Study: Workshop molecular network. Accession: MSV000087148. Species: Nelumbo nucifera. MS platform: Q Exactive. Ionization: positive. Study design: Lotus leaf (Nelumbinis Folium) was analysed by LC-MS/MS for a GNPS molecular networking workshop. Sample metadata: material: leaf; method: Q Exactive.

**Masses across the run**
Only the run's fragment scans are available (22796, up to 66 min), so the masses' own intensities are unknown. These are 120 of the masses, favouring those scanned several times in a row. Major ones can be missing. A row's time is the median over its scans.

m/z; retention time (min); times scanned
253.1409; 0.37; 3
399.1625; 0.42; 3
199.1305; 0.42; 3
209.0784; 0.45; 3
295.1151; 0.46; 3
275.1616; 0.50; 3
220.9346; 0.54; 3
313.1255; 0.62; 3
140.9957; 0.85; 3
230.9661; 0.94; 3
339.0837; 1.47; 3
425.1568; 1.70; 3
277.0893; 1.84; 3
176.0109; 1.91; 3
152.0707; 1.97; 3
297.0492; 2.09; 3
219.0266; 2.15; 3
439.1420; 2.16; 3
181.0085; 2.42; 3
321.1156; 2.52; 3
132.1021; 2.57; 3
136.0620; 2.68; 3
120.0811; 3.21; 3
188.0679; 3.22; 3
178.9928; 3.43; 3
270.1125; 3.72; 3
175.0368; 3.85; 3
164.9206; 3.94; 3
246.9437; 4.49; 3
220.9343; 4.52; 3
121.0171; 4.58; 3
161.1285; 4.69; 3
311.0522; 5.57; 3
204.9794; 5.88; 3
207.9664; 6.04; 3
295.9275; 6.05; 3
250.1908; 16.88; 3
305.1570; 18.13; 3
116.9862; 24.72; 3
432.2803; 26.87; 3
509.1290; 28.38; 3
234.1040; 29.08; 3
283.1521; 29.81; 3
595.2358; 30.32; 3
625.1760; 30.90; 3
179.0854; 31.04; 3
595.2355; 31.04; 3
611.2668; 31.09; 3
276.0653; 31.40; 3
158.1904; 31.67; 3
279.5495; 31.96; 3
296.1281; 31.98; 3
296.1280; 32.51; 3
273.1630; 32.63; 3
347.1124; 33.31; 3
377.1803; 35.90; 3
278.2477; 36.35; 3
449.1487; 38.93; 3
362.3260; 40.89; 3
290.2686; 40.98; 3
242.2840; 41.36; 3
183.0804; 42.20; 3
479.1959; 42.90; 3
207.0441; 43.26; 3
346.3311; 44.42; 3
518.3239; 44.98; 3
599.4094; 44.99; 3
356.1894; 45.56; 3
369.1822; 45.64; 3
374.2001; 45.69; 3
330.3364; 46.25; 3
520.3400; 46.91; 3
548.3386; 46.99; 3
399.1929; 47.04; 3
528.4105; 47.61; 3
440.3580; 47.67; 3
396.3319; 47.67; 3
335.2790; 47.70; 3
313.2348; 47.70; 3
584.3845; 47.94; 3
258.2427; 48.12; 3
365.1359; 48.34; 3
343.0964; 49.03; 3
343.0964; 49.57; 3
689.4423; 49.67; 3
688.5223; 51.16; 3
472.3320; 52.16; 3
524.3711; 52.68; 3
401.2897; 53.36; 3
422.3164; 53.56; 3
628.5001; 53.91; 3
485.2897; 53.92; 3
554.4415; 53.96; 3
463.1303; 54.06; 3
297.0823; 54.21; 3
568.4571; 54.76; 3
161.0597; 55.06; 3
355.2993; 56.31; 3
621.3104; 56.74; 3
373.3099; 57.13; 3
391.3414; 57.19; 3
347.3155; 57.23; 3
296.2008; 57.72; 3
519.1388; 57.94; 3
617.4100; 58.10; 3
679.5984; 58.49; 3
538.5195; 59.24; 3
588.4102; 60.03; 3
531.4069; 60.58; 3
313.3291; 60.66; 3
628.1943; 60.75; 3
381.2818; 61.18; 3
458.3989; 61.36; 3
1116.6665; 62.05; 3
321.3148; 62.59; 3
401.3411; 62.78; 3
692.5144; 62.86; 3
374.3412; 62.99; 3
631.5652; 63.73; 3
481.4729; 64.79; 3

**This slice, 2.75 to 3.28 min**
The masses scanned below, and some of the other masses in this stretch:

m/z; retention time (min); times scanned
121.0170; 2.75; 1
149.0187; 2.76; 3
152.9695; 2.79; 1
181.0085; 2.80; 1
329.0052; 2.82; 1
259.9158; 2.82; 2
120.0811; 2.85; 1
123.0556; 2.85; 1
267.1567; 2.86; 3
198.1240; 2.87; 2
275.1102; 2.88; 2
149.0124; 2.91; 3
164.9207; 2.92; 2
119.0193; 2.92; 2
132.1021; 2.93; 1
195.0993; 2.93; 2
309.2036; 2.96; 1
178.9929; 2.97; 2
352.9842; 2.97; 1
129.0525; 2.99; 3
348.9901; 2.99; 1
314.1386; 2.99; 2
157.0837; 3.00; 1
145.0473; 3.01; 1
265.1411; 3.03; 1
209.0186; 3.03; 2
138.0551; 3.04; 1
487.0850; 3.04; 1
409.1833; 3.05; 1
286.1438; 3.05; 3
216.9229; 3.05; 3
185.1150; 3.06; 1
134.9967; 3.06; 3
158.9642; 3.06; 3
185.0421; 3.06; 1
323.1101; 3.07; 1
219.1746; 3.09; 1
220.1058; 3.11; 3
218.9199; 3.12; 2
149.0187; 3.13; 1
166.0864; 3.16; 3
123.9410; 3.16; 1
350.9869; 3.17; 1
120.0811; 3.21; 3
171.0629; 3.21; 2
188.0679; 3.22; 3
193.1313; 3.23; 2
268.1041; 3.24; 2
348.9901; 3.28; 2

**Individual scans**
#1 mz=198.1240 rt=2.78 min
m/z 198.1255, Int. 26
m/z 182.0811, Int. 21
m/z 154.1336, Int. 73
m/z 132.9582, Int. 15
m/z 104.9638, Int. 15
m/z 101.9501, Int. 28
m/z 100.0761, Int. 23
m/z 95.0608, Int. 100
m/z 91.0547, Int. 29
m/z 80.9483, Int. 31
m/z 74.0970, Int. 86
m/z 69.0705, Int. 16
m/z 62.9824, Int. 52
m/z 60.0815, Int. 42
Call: Best ion formula, uncertain: C9H16N3O2+. The call may need more than this one scan.
Ranked candidates for C9H15N3O2 [M+H]+:
- Hercynine, C[N+](C)(C)C(Cc1cnc[nH]1)C(=O)[O-]: 0.53
- something else: 0.47
Fragment ions:
- 60.0815: C3H10N+
- 69.0705: C5H9+
- 74.0970: C4H12N+
- 91.0547: C7H7+
- 95.0608: C5H7N2+
- 100.0761: C5H10NO+ loss of C4H6N2O
- 154.1336: C8H16N3+ loss of CO2
- 198.1255: precursor

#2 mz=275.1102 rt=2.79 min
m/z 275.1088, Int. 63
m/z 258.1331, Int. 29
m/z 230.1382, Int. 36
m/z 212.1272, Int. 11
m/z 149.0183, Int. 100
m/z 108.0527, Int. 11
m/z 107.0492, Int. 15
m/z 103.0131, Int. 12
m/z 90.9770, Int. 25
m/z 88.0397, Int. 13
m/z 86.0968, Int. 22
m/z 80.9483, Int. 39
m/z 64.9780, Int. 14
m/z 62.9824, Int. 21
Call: Fragments with one fitting formula: 107.0492 C7H7O+, 88.0397 C3H6NO2+, 86.0968 C5H12N+. No confident formula. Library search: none.

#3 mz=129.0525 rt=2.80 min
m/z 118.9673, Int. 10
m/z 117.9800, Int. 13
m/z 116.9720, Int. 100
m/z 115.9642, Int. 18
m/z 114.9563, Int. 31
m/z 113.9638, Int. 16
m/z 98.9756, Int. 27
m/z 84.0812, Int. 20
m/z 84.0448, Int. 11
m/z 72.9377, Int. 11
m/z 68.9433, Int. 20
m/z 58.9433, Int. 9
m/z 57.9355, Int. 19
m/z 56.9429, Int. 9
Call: Fragments with one fitting formula: 84.0448 C4H6NO+. No confident formula. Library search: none.

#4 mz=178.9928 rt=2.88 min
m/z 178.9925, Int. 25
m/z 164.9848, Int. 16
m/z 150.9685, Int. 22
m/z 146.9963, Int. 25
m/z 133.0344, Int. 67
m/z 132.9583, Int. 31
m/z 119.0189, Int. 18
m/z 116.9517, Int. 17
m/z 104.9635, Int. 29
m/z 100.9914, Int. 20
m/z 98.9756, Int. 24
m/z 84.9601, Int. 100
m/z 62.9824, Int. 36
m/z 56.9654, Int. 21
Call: No confident formula. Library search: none.

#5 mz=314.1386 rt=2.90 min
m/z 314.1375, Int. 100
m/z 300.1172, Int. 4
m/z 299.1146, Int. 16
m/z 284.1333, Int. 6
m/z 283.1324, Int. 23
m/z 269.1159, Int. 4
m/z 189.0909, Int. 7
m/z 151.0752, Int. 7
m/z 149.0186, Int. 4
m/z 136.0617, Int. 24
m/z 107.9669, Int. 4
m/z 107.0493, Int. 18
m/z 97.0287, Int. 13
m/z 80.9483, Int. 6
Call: Ion C18H20NO4+, likely [M+H]+ of C18H19NO4; structure open.

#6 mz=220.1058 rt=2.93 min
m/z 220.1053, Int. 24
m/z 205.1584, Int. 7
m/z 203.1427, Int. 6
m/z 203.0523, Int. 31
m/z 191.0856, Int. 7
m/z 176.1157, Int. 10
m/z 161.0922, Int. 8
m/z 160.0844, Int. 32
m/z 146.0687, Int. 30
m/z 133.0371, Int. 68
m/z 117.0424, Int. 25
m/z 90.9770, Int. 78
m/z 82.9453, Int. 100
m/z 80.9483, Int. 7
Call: Best ion formula, uncertain: C9H15N3NaO2+. The call may need more than this one scan.

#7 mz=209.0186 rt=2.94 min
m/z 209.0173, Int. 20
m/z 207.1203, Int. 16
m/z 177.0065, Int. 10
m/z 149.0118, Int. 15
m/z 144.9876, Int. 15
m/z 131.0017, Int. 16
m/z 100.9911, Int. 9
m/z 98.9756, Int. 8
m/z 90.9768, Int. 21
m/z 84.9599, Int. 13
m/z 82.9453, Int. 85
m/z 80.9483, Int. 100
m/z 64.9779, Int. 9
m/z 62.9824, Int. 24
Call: No confident formula. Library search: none.

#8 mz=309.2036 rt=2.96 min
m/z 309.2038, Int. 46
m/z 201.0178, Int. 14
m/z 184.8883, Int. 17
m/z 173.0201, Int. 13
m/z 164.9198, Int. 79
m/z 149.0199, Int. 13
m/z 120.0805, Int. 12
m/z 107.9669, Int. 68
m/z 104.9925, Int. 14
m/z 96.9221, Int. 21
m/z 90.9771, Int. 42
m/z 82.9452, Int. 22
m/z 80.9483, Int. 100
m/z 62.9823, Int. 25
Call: Fragments with one fitting formula: 120.0805 C8H10N+. No confident formula. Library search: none.

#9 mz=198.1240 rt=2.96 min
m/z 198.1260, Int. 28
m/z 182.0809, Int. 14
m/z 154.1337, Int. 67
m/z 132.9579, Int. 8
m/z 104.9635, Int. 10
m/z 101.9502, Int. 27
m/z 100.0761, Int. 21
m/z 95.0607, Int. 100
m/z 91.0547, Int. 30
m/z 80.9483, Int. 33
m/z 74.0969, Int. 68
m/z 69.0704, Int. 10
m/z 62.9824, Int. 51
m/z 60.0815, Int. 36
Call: Best ion formula, uncertain: C9H16N3O2+. The call may need more than this one scan.
Ranked candidates for C9H15N3O2 [M+H]+:
- Hercynine, C[N+](C)(C)C(Cc1cnc[nH]1)C(=O)[O-]: 0.53
- something else: 0.47
Fragment ions:
- 60.0815: C3H10N+
- 69.0704: C5H9+
- 74.0969: C4H12N+
- 91.0547: C7H7+
- 95.0607: C5H7N2+
- 100.0761: C5H10NO+ loss of C4H6N2O
- 154.1337: C8H16N3+ loss of CO2
- 198.1260: precursor

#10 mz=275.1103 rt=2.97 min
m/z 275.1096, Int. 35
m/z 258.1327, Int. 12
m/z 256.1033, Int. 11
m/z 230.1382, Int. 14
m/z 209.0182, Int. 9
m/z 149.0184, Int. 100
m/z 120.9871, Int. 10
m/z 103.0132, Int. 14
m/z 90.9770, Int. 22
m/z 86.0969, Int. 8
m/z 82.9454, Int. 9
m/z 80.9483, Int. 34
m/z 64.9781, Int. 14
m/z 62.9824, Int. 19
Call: Fragments with one fitting formula: 86.0969 C5H12N+. No confident formula. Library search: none.

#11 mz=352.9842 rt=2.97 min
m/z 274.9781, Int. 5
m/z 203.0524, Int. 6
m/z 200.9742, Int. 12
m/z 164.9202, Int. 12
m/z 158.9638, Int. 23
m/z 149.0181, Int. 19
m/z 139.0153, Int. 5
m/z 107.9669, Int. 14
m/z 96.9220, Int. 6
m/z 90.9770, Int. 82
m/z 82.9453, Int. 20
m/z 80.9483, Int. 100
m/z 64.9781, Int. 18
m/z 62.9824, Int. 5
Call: Likely inorganic or metal-containing ion.

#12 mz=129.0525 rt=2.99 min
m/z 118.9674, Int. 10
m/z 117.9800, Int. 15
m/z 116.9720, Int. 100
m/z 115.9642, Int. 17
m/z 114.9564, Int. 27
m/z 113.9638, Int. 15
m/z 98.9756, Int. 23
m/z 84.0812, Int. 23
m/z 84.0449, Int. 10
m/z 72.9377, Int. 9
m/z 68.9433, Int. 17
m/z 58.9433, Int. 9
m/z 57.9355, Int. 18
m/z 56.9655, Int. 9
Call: Fragments with one fitting formula: 84.0449 C4H6NO+. No confident formula. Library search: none.

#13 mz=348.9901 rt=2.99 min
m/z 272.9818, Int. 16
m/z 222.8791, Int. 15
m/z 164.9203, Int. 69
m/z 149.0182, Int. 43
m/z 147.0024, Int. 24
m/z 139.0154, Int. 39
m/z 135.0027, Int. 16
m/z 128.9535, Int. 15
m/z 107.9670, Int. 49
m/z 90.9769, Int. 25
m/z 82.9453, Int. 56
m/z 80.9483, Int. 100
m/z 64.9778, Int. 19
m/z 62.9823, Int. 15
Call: Likely inorganic or metal-containing ion.

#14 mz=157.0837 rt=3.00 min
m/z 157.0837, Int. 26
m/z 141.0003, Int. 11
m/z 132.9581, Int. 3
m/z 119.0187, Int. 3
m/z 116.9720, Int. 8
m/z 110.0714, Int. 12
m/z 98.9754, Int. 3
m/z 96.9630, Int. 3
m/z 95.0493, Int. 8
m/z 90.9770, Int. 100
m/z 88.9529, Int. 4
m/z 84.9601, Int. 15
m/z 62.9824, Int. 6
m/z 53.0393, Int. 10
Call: Fragments with one fitting formula: 110.0714 C5H8N3+. No confident formula. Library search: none.

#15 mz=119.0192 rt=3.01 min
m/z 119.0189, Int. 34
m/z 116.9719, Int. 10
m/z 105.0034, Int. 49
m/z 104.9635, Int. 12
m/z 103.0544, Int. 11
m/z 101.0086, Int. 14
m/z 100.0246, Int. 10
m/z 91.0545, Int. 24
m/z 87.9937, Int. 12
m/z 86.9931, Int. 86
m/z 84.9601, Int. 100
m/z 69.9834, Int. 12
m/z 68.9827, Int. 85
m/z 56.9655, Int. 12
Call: Probably not a sample metabolite as such: magnesium adduct ion, MgC2H7O4+.

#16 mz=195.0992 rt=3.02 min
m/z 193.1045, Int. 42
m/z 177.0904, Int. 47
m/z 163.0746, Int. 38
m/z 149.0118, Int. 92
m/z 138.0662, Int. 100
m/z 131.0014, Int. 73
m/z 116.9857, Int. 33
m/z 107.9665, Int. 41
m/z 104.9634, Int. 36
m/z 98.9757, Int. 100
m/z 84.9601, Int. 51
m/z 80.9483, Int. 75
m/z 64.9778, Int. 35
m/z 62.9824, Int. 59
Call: Fragments with one fitting formula: 138.0662 C6H8N3O+. No confident formula. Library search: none.

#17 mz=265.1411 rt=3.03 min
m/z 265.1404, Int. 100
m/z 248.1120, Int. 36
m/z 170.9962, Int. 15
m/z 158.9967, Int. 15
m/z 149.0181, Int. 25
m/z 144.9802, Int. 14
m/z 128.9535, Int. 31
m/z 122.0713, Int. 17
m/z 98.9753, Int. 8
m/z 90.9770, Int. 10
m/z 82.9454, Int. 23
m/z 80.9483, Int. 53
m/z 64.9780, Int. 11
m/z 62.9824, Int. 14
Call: Fragments with one fitting formula: 122.0713 C6H8N3+. No confident formula. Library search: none.

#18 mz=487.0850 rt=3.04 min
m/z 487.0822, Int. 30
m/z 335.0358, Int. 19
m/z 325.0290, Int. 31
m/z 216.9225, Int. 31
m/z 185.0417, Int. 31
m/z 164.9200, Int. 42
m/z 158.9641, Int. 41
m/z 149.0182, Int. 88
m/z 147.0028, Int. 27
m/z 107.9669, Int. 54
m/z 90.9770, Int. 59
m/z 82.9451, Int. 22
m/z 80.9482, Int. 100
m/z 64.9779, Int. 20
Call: Likely inorganic or metal-containing ion.

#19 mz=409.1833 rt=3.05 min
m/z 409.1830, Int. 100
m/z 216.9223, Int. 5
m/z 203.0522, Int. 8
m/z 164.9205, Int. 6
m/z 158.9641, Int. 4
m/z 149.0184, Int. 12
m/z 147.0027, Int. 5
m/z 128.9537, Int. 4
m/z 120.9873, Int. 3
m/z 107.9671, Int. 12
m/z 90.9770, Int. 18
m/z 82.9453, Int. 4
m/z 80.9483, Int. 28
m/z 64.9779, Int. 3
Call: Ion C19H30NaO8+, likely [M+Na]+ of C19H30O8; structure open.

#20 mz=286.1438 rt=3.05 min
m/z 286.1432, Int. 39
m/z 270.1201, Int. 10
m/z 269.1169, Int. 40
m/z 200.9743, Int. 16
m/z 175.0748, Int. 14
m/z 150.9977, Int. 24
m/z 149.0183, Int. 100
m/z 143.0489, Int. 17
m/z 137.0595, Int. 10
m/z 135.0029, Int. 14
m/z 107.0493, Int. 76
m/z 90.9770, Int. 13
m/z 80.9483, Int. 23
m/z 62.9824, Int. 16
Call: Composition C17H20NO3+; not identified further. Much of the strong signal is not assigned to this ion.

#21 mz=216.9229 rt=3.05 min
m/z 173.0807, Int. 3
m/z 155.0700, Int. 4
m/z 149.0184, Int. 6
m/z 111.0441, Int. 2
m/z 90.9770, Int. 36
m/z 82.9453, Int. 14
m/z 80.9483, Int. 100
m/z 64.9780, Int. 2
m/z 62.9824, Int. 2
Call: Probably not a sample metabolite as such: salt cluster ion, C2O2ClF3Na3+.

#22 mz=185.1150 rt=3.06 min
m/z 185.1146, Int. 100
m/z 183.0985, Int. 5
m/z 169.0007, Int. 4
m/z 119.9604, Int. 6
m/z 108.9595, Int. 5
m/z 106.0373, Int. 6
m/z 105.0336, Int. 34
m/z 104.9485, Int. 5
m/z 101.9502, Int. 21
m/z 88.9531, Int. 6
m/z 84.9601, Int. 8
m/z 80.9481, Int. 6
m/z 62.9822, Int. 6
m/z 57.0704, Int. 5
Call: Fragments with one fitting formula: 57.0704 C4H9+. No confident formula. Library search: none.

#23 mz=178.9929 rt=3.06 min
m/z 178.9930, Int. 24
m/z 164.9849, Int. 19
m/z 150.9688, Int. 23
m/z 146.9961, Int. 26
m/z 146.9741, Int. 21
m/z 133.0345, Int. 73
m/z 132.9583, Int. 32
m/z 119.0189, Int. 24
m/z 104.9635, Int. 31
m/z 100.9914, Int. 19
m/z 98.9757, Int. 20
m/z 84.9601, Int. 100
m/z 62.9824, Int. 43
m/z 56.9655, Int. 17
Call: No confident formula. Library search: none.

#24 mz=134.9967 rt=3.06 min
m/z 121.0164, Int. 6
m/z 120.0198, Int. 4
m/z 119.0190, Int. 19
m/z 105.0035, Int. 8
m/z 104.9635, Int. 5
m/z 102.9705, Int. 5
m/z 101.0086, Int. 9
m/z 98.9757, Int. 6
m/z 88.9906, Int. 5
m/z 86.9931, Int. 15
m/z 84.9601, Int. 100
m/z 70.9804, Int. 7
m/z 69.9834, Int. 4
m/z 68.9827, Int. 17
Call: Probably not a sample metabolite as such: calcium adduct ion, CaC2H7O4+.

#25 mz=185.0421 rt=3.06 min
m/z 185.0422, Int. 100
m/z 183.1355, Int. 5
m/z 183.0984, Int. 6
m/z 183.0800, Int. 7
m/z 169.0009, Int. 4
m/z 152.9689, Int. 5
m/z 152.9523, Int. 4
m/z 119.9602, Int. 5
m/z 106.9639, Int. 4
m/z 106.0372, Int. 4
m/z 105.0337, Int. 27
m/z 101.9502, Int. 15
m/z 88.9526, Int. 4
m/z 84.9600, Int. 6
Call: Best ion formula, uncertain: C6H10NaO5+. The call may need more than this one scan.

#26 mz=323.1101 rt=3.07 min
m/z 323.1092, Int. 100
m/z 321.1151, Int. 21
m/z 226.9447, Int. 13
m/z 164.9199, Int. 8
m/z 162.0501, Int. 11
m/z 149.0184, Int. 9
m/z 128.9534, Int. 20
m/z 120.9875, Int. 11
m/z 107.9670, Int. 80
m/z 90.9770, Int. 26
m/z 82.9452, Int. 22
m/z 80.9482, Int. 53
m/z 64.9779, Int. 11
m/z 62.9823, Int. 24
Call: No confident formula. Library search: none.

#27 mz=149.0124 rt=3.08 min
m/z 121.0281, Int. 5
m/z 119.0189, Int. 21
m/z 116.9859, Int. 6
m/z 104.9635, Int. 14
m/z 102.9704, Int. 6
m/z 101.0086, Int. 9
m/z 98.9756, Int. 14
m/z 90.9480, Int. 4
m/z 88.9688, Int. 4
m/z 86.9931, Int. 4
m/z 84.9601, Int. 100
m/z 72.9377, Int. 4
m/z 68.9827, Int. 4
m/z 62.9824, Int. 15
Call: Likely inorganic or metal-containing ion.

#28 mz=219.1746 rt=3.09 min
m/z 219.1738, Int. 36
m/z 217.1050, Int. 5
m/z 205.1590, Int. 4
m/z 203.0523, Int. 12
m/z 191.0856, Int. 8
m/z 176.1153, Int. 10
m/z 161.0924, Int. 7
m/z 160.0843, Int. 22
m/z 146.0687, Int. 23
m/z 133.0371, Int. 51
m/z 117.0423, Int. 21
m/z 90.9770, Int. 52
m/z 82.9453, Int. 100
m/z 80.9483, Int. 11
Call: Best ion formula, uncertain: C15H23O+. The call may need more than this one scan. Much of the strong signal is not assigned to this ion.

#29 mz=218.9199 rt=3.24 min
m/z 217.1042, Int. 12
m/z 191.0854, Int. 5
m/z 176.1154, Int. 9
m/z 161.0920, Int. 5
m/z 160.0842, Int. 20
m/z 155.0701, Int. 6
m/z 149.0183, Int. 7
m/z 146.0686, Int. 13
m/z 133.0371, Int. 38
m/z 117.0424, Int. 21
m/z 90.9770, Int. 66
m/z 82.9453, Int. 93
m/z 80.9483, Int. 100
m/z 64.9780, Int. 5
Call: No confident formula. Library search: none.

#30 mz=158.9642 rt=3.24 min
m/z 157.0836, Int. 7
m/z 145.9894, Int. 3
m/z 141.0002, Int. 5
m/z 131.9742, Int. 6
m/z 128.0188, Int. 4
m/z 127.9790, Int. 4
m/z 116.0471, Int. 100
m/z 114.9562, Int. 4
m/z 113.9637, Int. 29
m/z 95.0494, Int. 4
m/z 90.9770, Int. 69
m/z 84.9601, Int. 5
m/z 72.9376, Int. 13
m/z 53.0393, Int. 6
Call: Likely salt cluster ion.

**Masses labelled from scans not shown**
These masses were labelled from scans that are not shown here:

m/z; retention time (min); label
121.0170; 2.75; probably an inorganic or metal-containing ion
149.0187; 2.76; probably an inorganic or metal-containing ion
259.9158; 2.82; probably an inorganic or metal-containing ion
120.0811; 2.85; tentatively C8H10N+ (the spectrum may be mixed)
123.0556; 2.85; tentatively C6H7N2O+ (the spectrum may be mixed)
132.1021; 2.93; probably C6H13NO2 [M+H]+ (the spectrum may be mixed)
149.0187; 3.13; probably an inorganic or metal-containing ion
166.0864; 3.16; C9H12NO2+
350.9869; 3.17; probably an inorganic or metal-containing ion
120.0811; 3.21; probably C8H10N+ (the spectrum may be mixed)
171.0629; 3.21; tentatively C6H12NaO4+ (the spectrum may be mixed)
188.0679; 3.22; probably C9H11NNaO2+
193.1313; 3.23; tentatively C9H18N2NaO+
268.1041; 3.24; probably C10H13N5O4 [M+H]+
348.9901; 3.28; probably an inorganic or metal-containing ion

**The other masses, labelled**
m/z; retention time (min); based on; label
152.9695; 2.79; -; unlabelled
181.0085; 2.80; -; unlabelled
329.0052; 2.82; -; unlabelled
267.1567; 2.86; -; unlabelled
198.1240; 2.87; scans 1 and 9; tentatively C9H16N3O2+
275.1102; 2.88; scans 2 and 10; unlabelled
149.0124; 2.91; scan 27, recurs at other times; probably an inorganic or metal-containing ion (perhaps background, or a peak's tail)
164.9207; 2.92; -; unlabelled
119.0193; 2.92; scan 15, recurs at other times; probably a magnesium adduct ion (perhaps background, or a peak's tail)
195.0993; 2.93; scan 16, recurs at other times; unlabelled (perhaps background, or a peak's tail)
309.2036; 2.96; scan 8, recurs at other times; unlabelled (perhaps background, or a peak's tail)
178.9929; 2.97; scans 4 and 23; unlabelled
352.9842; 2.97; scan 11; probably an inorganic or metal-containing ion
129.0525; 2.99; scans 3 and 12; unlabelled
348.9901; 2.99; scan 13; probably an inorganic or metal-containing ion
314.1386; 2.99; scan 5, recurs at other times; probably C18H19NO4 [M+H]+ (perhaps background, or a peak's tail)
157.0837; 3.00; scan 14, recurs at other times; unlabelled (perhaps background, or a peak's tail)
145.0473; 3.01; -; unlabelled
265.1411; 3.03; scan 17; unlabelled
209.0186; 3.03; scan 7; unlabelled
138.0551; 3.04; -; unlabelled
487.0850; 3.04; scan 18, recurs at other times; probably an inorganic or metal-containing ion (perhaps background, or a peak's tail)
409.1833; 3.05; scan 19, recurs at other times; probably C19H30O8 [M+Na]+ (perhaps background, or a peak's tail)
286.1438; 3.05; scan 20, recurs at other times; probably C17H20NO3+ (the spectrum may be mixed) (perhaps background, or a peak's tail)
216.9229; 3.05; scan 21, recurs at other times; probably a salt cluster ion (perhaps background, or a peak's tail)
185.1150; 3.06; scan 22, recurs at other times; unlabelled (perhaps background, or a peak's tail)
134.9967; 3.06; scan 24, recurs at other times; probably a calcium adduct ion (perhaps background, or a peak's tail)
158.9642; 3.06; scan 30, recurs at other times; probably a salt cluster ion (perhaps background, or a peak's tail)
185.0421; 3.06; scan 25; tentatively C6H10NaO5+
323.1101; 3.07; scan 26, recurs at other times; unlabelled (perhaps background, or a peak's tail)
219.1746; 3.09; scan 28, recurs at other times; tentatively C15H23O+ (the spectrum may be mixed) (perhaps background, or a peak's tail)
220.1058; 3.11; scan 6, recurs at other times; tentatively C9H15N3NaO2+ (perhaps background, or a peak's tail)
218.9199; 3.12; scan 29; unlabelled
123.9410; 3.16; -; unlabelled